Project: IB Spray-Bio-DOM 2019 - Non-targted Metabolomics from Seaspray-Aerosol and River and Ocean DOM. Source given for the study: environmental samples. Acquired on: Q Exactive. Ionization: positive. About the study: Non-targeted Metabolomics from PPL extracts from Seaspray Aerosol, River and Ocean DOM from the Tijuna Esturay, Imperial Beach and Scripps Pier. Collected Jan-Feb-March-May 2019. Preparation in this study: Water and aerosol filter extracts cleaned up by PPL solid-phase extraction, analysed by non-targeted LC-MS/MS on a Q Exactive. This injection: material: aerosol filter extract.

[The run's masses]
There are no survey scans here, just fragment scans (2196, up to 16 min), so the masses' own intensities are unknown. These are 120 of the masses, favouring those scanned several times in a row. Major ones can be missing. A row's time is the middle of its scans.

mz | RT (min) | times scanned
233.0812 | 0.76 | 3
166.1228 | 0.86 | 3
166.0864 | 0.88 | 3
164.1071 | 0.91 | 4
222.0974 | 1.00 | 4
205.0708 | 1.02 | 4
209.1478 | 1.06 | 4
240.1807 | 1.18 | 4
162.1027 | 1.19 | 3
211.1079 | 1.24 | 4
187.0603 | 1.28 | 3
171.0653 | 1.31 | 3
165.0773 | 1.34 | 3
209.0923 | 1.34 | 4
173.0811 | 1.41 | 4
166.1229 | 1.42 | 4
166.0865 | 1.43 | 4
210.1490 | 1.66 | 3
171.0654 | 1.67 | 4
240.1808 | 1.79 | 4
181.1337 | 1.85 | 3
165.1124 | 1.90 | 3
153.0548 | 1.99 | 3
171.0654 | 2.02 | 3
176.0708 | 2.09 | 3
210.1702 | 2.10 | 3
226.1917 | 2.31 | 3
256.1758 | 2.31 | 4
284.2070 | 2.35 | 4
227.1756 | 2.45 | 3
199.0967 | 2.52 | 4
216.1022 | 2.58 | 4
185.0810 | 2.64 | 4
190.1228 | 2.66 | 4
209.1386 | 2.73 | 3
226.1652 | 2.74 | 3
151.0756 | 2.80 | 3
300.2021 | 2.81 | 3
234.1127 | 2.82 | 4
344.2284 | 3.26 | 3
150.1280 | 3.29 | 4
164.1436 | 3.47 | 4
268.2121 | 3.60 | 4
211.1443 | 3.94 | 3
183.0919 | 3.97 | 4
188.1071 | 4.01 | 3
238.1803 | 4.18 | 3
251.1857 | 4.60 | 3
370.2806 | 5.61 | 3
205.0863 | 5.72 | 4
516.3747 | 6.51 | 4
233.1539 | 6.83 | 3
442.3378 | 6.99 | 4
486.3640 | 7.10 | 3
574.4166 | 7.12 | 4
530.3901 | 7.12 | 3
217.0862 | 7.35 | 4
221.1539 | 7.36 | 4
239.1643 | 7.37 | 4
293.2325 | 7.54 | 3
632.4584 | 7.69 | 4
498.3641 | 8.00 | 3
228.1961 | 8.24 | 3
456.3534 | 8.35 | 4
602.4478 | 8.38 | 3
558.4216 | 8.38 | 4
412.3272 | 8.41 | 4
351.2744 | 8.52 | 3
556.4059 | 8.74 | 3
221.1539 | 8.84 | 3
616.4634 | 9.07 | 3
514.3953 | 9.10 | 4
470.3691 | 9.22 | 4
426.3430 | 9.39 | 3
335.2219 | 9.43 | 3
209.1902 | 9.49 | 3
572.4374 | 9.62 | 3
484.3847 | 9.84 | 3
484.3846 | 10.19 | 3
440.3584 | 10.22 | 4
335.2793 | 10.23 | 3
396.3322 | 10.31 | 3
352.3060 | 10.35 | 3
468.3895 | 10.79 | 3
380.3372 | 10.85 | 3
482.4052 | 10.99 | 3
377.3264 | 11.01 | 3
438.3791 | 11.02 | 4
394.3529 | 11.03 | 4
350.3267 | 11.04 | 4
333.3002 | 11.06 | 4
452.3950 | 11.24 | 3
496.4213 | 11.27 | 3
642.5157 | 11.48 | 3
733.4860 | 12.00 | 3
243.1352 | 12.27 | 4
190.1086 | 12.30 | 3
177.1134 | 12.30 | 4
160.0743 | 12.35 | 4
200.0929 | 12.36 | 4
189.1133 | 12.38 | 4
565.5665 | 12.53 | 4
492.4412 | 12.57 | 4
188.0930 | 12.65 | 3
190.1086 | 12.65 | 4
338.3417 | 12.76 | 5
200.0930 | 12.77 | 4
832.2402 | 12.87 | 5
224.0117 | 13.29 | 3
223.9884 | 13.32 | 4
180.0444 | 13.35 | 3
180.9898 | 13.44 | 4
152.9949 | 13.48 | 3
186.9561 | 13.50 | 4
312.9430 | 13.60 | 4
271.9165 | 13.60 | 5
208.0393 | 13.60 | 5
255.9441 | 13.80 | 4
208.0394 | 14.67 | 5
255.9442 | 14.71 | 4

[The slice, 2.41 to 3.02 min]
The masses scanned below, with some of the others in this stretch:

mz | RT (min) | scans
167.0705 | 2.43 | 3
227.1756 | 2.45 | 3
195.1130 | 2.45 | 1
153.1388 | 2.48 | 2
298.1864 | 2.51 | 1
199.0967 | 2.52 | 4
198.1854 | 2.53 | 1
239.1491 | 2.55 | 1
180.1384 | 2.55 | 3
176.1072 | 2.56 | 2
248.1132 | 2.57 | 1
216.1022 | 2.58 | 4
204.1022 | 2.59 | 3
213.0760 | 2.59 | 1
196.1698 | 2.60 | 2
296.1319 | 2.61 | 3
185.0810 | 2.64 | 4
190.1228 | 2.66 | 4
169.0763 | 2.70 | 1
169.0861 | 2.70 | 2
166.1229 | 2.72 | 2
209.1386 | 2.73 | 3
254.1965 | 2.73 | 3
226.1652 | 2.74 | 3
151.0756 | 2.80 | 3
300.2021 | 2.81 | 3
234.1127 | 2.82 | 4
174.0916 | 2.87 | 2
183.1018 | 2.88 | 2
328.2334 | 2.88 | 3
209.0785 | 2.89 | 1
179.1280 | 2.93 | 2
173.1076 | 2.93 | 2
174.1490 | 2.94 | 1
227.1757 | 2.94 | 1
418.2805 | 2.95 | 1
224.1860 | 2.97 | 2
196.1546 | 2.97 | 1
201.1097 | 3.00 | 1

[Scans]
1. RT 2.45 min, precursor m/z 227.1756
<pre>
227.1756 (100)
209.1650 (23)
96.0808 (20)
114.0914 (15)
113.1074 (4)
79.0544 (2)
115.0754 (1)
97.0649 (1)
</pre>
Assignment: Ion formula C12H23N2O2+; adduct and structure open.
Peak assignments:
- 79.0544 C6H7+
- 96.0808 C6H10N+
- 97.0649 C6H9O+
- 113.1074 C6H13N2+
- 114.0914 C6H12NO+
- 115.0754 C6H11O2+
- 209.1650 C12H21N2O+ (H2O lost)
- 227.1756 C12H23N2O2+ (precursor)

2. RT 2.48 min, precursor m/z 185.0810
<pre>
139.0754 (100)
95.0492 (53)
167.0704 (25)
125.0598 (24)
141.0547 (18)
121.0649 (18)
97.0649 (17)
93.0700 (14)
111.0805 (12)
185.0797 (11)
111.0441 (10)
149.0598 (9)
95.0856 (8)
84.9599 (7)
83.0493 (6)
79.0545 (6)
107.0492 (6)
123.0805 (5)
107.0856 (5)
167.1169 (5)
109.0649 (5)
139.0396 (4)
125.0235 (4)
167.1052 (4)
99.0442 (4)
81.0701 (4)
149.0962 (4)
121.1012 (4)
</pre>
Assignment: Likely formula C9H12O4 ([M+H]+, ion C9H13O4+).
Peak assignments:
- 79.0545 C6H7+
- 83.0493 C5H7O+
- 93.0700 C7H9+ (C2H4O4 lost)
- 95.0492 C6H7O+ (C3H6O3 lost)
- 95.0856 C7H11+ (C2H2O4 lost)
- 97.0649 C6H9O+ (C3H4O3 lost)
- 107.0492 C7H7O+ (C2H6O3 lost)
- 107.0856 C8H11+ (CH2O4 lost)
- 109.0649 C7H9O+ (C2H4O3 lost)
- 111.0441 C6H7O2+ (C3H6O2 lost)
- 111.0805 C7H11O+ (C2H2O3 lost)
- 121.0649 C8H9O+ (CH2O2 + H2O lost)
- 123.0805 C8H11O+ (CH2O3 lost)
- 125.0235 C6H5O3+ (C3H8O lost)
- 125.0598 C7H9O2+ (C2H4O2 lost)
- 139.0396 C7H7O3+ (C2H6O lost)
- 139.0754 C8H11O2+ (CH2O2 lost)
- 141.0547 C7H9O3+ (C2H4O lost)
- 149.0598 C9H9O2+ (2 H2O lost)
- 167.0704 C9H11O3+ (H2O lost)
- 185.0797 C9H13O4+ (precursor)

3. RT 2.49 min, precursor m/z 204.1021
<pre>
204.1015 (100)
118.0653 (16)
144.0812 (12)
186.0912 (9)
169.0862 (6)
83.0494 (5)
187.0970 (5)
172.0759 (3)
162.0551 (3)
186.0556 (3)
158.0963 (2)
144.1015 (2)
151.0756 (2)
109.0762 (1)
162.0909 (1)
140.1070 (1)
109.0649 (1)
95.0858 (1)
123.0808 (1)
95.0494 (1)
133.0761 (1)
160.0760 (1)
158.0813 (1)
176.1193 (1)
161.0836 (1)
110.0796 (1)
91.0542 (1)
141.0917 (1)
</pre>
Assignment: Ion formula C12H14NO2+; adduct and structure open.
Peak assignments:
- 83.0494 C5H7O+
- 91.0542 C7H7+
- 95.0494 C6H7O+
- 95.0858 C7H11+
- 109.0649 C7H9O+ (C5H5NO lost)
- 118.0653 C8H8N+ (C4H6O2 lost)
- 123.0808 C8H11O+ (C4H3NO lost)
- 144.0812 C10H10N+ (C2H4O2 lost)
- 151.0756 C9H11O2+ (C3H3N lost)
- 158.0963 C11H12N+ (CH2O2 lost)
- 160.0760 C10H10NO+ (C2H4O lost)
- 162.0551 C9H8NO2+ (C3H6 lost)
- 162.0909 C10H12NO+ (C2H2O lost)
- 172.0759 C11H10NO+ (CH4O lost)
- 186.0912 C12H12NO+ (H2O lost)
- 204.1015 C12H14NO2+ (precursor)

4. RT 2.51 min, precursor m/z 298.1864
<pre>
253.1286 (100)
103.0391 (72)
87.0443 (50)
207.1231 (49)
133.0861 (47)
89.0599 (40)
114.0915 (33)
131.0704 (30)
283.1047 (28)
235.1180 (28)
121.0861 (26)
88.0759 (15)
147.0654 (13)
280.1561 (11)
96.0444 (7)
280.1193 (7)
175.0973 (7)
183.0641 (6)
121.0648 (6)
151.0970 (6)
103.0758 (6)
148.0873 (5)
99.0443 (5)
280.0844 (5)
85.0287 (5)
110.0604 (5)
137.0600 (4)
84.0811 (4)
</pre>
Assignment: Ion formula C12H28NO7+; adduct and structure open. Likely class: Carboxylic acids and derivatives.
Peak assignments:
- 85.0287 C4H5O2+
- 87.0443 C4H7O2+
- 89.0599 C4H9O2+
- 99.0443 C5H7O2+
- 103.0391 C4H7O3+
- 103.0758 C5H11O2+
- 121.0648 C8H9O+
- 121.0861 C5H13O3+
- 131.0704 C6H11O3+
- 133.0861 C6H13O3+
- 137.0600 C8H9O2+
- 147.0654 C6H11O4+
- 151.0970 C6H15O4+
- 207.1231 C9H19O5+ (C3H9NO2 lost)
- 235.1180 C10H19O6+
- 253.1286 C10H21O7+ (C2H7N lost)

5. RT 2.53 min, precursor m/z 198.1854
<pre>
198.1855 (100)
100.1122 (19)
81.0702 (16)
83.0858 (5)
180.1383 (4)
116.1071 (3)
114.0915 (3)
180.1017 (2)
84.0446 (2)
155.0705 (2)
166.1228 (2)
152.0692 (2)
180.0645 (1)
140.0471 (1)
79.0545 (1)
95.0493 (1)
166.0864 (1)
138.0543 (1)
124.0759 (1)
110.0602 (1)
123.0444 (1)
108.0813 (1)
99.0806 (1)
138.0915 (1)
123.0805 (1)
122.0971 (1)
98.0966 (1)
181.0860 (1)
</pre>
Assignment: Likely formula C12H23NO ([M+H]+, ion C12H24NO+).
Peak assignments:
- 79.0545 C6H7+
- 81.0702 C6H9+
- 83.0858 C6H11+
- 84.0446 C4H6NO+
- 95.0493 C6H7O+
- 98.0966 C6H12N+
- 99.0806 C6H11O+ (C6H13N lost)
- 100.1122 C6H14N+ (C6H10O lost)
- 108.0813 C7H10N+
- 114.0915 C6H12NO+ (C6H12 lost)
- 116.1071 C6H14NO+ (C6H10 lost)
- 198.1855 C12H24NO+ (precursor)

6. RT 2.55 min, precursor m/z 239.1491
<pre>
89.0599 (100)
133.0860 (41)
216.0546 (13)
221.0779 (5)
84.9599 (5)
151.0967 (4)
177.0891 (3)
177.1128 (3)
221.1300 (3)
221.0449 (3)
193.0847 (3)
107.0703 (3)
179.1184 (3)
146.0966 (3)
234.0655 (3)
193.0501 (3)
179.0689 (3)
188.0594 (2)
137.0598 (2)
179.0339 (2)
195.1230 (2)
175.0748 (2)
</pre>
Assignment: Ion formula C10H23O6+; adduct and structure open. Likely class: Organooxygen compounds. Possibly formed in the source.
Peak assignments:
- 89.0599 C4H9O2+
- 133.0860 C6H13O3+

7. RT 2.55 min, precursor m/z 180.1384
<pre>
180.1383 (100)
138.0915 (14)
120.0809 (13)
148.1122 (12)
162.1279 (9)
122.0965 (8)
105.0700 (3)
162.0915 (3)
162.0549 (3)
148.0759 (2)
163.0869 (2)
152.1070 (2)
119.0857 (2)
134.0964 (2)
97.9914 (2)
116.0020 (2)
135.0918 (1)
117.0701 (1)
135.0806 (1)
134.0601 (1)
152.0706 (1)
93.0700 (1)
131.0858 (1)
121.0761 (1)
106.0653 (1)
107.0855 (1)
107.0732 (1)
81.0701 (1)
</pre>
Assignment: Ion formula C11H18NO+; adduct and structure open. Possibly formed in the source.
Peak assignments:
- 81.0701 C6H9+ (C5H9NO lost)
- 93.0700 C7H9+ (C4H9NO lost)
- 105.0700 C8H9+ (C3H9NO lost)
- 106.0653 C7H8N+ (C4H10O lost)
- 107.0855 C8H11+ (C3H7NO lost)
- 117.0701 C9H9+
- 119.0857 C9H11+ (C2H7NO lost)
- 120.0809 C8H10N+ (C3H8O lost)
- 122.0965 C8H12N+ (C3H6O lost)
- 131.0858 C10H11+
- 134.0964 C9H12N+ (C2H6O lost)
- 135.0806 C9H11O+ (C2H7N lost)
- 138.0915 C8H12NO+ (C3H6 lost)
- 148.1122 C10H14N+ (CH4O lost)
- 152.1070 C9H14NO+ (C2H4 lost)
- 162.1279 C11H16N+ (H2O lost)
- 180.1383 C11H18NO+ (precursor)

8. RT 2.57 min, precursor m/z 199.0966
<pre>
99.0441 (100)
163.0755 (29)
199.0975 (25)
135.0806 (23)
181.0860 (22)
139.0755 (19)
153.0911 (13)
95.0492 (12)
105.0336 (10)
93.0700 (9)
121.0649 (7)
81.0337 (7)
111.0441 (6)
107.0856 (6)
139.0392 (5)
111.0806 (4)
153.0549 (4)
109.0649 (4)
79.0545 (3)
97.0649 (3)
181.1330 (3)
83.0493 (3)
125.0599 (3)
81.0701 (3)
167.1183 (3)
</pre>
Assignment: Likely formula C10H14O4 ([M+H]+, ion C10H15O4+).
Peak assignments:
- 81.0337 C5H5O+
- 93.0700 C7H9+
- 95.0492 C6H7O+
- 99.0441 C5H7O2+
- 105.0336 C7H5O+
- 107.0856 C8H11+ (C2H4O4 lost)
- 111.0441 C6H7O2+ (C4H8O2 lost)
- 111.0806 C7H11O+ (C3H4O3 lost)
- 121.0649 C8H9O+ (C2H6O3 lost)
- 135.0806 C9H11O+ (CH2O2 + H2O lost)
- 139.0392 C7H7O3+ (C3H8O lost)
- 139.0755 C8H11O2+ (C2H4O2 lost)
- 153.0911 C9H13O2+ (CH2O2 lost)
- 163.0755 C10H11O2+ (2 H2O lost)
- 181.0860 C10H13O3+ (H2O lost)
- 199.0975 C10H15O4+ (precursor)
Candidates for C10H14O4 [M+H]+, with the chance of each:
- 1-(2-methyl-5-oxooxolan-2-yl)pentane-1,4-dione, CC(=O)CCC(=O)C1(C)CCC(=O)O1 0.20
- none of these 0.80

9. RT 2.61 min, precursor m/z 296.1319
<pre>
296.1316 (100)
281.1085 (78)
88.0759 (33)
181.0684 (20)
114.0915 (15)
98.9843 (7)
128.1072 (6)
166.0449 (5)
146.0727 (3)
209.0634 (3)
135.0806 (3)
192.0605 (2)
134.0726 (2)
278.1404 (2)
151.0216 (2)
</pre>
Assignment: Likely formula C15H21NO3S ([M+H]+, ion C15H22NO3S+).
Peak assignments:
- 88.0759 C4H10NO+
- 114.0915 C6H12NO+
- 128.1072 C7H14NO+
- 181.0684 C10H13OS+
- 281.1085 C14H19NO3S+•
- 296.1316 C15H22NO3S+ (precursor)
Candidates for C15H21NO3S [M+H]+, with the chance of each:
- CS(=O)c1ccc(C(=O)C(C)(C)N2CCOCC2)cc1 (in silico) 0.22
- none of these 0.78

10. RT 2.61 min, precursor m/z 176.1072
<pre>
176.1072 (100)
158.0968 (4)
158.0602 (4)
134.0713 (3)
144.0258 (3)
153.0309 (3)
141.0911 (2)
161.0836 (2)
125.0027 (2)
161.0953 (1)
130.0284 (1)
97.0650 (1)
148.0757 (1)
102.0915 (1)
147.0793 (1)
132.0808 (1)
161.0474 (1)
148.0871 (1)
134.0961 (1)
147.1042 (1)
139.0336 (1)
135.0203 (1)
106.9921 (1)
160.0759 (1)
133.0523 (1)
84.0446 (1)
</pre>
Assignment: Likely formula C11H13NO ([M+H]+, ion C11H14NO+).

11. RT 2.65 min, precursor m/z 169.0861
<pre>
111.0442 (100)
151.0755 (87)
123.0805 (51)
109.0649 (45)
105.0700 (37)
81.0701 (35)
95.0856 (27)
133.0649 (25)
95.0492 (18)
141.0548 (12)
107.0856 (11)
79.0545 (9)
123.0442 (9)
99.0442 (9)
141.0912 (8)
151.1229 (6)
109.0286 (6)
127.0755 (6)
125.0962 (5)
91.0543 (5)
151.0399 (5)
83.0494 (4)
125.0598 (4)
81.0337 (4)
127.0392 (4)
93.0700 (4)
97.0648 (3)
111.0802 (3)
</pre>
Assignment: Ion formula C9H13O3+; adduct and structure open.
Peak assignments:
- 79.0545 C6H7+ (C3H6O3 lost)
- 81.0701 C6H9+ (C3H4O3 lost)
- 83.0494 C5H7O+ (C4H6O2 lost)
- 91.0543 C7H7+ (C2H6O3 lost)
- 95.0492 C6H7O+ (C3H6O2 lost)
- 95.0856 C7H11+ (C2H2O3 lost)
- 99.0442 C5H7O2+ (C4H6O lost)
- 105.0700 C8H9+ (CH2O2 + H2O lost)
- 107.0856 C8H11+ (CH2O3 lost)
- 109.0286 C6H5O2+ (C3H8O lost)
- 109.0649 C7H9O+ (C2H4O2 lost)
- 111.0442 C6H7O2+ (C3H6O lost)
- 123.0442 C7H7O2+ (C2H6O lost)
- 123.0805 C8H11O+ (CH2O2 lost)
- 125.0598 C7H9O2+ (C2H4O lost)
- 125.0962 C8H13O+ (CO2 lost)
- 127.0755 C7H11O2+ (C2H2O lost)
- 133.0649 C9H9O+ (2 H2O lost)
- 141.0548 C7H9O3+ (C2H4 lost)
- 141.0912 C8H13O2+ (CO lost)
- 151.0755 C9H11O2+ (H2O lost)
Candidates for C9H12O3 [M+H]+, with the chance of each:
- 3-methyl-2-(3-oxobutyl)-2H-furan-5-one, CC(=O)CCC1OC(=O)C=C1C 0.16
- Epoxyoxophorone, CC1(C)CC(=O)C2OC2(C)C1=O 0.04
- 2-(3-oxobutyl)cyclopentane-1,3-dione, CC(=O)CCC1C(=O)CCC1=O 0.03
- CC(=O)CCC1=C(C)COC1=O (in silico) 0.03
- none of these 0.74

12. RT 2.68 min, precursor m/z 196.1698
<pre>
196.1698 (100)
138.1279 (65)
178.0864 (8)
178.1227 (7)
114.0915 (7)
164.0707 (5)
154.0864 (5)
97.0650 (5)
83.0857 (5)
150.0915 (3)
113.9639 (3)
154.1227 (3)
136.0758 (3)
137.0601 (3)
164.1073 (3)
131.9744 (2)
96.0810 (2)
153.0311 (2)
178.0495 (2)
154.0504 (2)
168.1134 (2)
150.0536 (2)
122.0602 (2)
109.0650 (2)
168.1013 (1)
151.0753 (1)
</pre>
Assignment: Ion formula C12H22NO+; adduct and structure open.
Peak assignments:
- 83.0857 C6H11+
- 97.0650 C6H9O+ (C6H13N lost)
- 114.0915 C6H12NO+ (C6H10 lost)
- 138.1279 C9H16N+ (C3H6O lost)
- 154.1227 C9H16NO+ (C3H6 lost)
- 196.1698 C12H22NO+ (precursor)

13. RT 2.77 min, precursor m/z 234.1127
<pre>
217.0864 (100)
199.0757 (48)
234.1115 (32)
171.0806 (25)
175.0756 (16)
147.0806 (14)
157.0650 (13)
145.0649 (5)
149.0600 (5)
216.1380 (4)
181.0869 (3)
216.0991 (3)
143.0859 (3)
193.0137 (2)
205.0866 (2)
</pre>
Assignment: Ion formula C13H16NO3+; adduct and structure open. Possibly formed in the source.
Peak assignments:
- 145.0649 C10H9O+ (C3H7NO2 lost)
- 147.0806 C10H11O+ (C3H5NO2 lost)
- 149.0600 C9H9O2+ (C4H7NO lost)
- 157.0650 C11H9O+ (C2H7NO2 lost)
- 171.0806 C12H11O+ (CH5NO2 lost)
- 175.0756 C11H11O2+ (C2H5NO lost)
- 199.0757 C13H11O2+ (H2O + NH3 lost)
- 217.0864 C13H13O3+ (NH3 lost)
- 234.1115 C13H16NO3+ (precursor)

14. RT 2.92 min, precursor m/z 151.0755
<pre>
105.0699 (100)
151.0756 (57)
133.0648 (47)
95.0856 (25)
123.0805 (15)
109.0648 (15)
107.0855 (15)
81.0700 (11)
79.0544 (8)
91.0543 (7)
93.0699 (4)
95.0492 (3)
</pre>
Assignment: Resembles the [M+H-H2O]+ spectrum of 3,4-dihydroxyphenylglycol (OCC(O)c1ccc(O)c(O)c1, m/z 153.0546); the precursor differs by +CH2 -O. That gives C9H11O2+. The formula is firmer than the structure.
Peak assignments:
- 79.0544 C6H7+ (C3H4O2 lost)
- 81.0700 C6H9+ (C3H2O2 lost)
- 91.0543 C7H7+ (C2H4O2 lost)
- 93.0699 C7H9+ (C2H2O2 lost)
- 95.0492 C6H7O+ (C3H4O lost)
- 95.0856 C7H11+ (C2O2 lost)
- 105.0699 C8H9+ (CH2O2 lost)
- 107.0855 C8H11+ (CO2 lost)
- 109.0648 C7H9O+ (C2H2O lost)
- 123.0805 C8H11O+ (CO lost)
- 133.0648 C9H9O+ (H2O lost)
- 151.0756 C9H11O2+ (precursor)

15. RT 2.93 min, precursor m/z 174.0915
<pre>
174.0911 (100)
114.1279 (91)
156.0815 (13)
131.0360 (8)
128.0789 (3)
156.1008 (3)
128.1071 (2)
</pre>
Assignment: Likely formula C11H11NO ([M+H]+, ion C11H12NO+).

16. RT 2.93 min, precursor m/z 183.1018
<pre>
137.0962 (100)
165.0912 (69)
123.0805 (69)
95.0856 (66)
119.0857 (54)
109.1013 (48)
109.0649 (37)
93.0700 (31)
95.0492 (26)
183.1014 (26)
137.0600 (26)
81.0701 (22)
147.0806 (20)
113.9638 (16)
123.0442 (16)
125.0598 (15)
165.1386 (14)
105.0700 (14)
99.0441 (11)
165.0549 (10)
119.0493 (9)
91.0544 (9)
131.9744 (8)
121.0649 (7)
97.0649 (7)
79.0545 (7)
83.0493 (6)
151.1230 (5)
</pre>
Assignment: Ion formula C10H15O3+; adduct and structure open.
Peak assignments:
- 79.0545 C6H7+
- 81.0701 C6H9+
- 83.0493 C5H7O+
- 91.0544 C7H7+ (C3H8O3 lost)
- 93.0700 C7H9+ (C3H6O3 lost)
- 95.0492 C6H7O+ (C4H8O2 lost)
- 95.0856 C7H11+ (C3H4O3 lost)
- 97.0649 C6H9O+ (C4H6O2 lost)
- 99.0441 C5H7O2+ (C5H8O lost)
- 105.0700 C8H9+ (C2H6O3 lost)
- 109.0649 C7H9O+ (C3H6O2 lost)
- 109.1013 C8H13+ (C2H2O3 lost)
- 119.0493 C8H7O+
- 119.0857 C9H11+ (CH2O2 + H2O lost)
- 121.0649 C8H9O+ (C2H6O2 lost)
- 123.0442 C7H7O2+ (C3H8O lost)
- 123.0805 C8H11O+ (C2H4O2 lost)
- 125.0598 C7H9O2+ (C3H6O lost)
- 137.0600 C8H9O2+ (C2H6O lost)
- 137.0962 C9H13O+ (CH2O2 lost)
- 147.0806 C10H11O+ (2 H2O lost)
- 165.0912 C10H13O2+ (H2O lost)
- 183.1014 C10H15O3+ (precursor)

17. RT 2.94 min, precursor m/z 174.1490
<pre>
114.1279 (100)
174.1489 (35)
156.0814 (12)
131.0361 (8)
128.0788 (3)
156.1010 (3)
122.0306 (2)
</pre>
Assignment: Formula candidates: C9H20NO2+, score 0.49. Neutral losses: C2H4O2 to 114.1279. Low-mass fragments fit 114.1279 C7H16N+.

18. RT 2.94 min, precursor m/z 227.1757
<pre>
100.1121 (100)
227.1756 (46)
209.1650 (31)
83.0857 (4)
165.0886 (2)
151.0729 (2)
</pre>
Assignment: Ion formula C12H23N2O2+; adduct and structure open.
Peak assignments:
- 83.0857 C6H11+
- 100.1121 C6H14N+
- 209.1650 C12H21N2O+ (H2O lost)
- 227.1756 C12H23N2O2+ (precursor)

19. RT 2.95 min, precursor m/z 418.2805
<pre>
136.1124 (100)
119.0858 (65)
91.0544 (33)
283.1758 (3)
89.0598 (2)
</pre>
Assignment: Level 4: C21H40NO7+.
Peak assignments:
- 91.0544 C7H7+
- 119.0858 C9H11+

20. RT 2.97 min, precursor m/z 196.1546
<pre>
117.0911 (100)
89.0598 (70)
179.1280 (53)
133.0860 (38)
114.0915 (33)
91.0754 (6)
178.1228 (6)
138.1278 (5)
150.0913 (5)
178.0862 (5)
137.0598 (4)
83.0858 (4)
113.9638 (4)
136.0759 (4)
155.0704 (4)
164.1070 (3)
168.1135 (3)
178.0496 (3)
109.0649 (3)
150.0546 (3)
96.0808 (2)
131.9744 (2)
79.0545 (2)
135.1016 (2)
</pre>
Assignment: Ion formula C8H22NO4+; adduct and structure open. Likely class: Organooxygen compounds.
Peak assignments:
- 83.0858 C6H11+
- 89.0598 C4H9O2+
- 91.0754 C4H11O2+
- 117.0911 C6H13O2+
- 133.0860 C6H13O3+
- 179.1280 C8H19O4+ (NH3 lost)

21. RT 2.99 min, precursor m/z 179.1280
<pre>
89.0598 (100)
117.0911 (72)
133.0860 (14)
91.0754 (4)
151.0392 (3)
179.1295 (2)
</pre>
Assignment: [M+H]+ of C8H18O4; best candidate, uncertain: 2-[2-(2-Ethoxyethoxy)ethoxy]ethanol, CCOCCOCCOCCO. Likely class: Organooxygen compounds.
Peak assignments:
- 89.0598 C4H9O2+ (C4H10O2 lost)
- 117.0911 C6H13O2+ (C2H6O2 lost)
- 133.0860 C6H13O3+ (C2H6O lost)
- 179.1295 C8H19O4+ (precursor)
Candidates for C8H18O4 [M+H]+, with the chance of each:
- 2-[2-(2-Ethoxyethoxy)ethoxy]ethanol, CCOCCOCCOCCO 0.60
- 2-(2-(2-ethoxyethoxy)ethoxy)ethanol, COCCOCCOCCOC 0.10
- none of these 0.30

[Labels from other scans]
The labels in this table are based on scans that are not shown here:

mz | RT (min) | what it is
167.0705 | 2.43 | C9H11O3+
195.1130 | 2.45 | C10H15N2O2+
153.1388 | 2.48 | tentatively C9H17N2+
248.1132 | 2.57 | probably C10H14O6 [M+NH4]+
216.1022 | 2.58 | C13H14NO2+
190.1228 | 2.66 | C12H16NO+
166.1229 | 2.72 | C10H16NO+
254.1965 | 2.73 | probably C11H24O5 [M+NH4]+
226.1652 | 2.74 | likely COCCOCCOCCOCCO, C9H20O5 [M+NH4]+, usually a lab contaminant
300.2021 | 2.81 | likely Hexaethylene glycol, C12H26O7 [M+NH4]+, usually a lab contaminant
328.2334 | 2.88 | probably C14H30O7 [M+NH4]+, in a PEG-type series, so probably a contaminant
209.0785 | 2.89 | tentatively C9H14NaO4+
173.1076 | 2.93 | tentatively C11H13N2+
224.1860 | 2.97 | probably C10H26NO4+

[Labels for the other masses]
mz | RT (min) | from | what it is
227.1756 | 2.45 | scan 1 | C12H23N2O2+
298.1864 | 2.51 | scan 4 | C12H28NO7+
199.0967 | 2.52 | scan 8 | probably C10H14O4 [M+H]+
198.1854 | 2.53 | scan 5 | probably C12H23NO [M+H]+
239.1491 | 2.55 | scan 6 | C10H23O6+
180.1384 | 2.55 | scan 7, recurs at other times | C11H18NO+ (perhaps background, or a peak's tail)
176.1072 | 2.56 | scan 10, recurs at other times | probably C11H13NO [M+H]+ (perhaps background, or a peak's tail)
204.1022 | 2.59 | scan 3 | C12H14NO2+
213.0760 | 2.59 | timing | probably [M+H-H2O]+ of the molecule that gives 248.1132 (C10H14O6)
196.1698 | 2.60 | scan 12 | C12H22NO+
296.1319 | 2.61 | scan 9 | probably C15H21NO3S [M+H]+
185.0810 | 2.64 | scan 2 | probably C9H12O4 [M+H]+
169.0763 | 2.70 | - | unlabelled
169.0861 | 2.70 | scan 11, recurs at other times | C9H13O3+ (perhaps background, or a peak's tail)
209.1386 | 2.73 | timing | probably [M+H]+ of the molecule that gives 226.1652 (likely COCCOCCOCCOCCO), usually a lab contaminant
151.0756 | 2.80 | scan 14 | C9H11O2+
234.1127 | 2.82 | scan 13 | C13H16NO3+
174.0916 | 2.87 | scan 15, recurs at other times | probably C11H11NO [M+H]+ (perhaps background, or a peak's tail)
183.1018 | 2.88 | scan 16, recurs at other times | C10H15O3+ (perhaps background, or a peak's tail)
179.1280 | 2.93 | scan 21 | tentatively 2-[2-(2-Ethoxyethoxy)ethoxy]ethanol, C8H18O4 [M+H]+, usually a lab contaminant
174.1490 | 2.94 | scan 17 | unlabelled
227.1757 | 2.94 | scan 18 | C12H23N2O2+
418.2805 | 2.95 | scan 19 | C21H40NO7+
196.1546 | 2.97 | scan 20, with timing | probably [M+NH4]+ of the molecule that gives 179.1280 (tentatively 2-[2-(2-Ethoxyethoxy)ethoxy]ethanol), usually a lab contaminant
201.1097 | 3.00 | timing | probably [M+Na]+ of the molecule that gives 179.1280 (tentatively 2-[2-(2-Ethoxyethoxy)ethoxy]ethanol), usually a lab contaminant

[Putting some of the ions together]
- At 2.57 min, 2 masses probably come from one molecule, C10H14O6: 248.1132 [M+NH4]+ and 213.0760 [M+H-H2O]+.
- At 2.74 min, 2 masses probably come from one molecule, likely COCCOCCOCCOCCO (C9H20O5), usually a lab contaminant: 226.1652 [M+NH4]+ and 209.1386 [M+H]+.
- At 2.93 min, 3 masses probably come from one molecule, tentatively 2-[2-(2-Ethoxyethoxy)ethoxy]ethanol (C8H18O4), usually a lab contaminant: 179.1280 [M+H]+, 201.1097 [M+Na]+ and 196.1546 [M+NH4]+.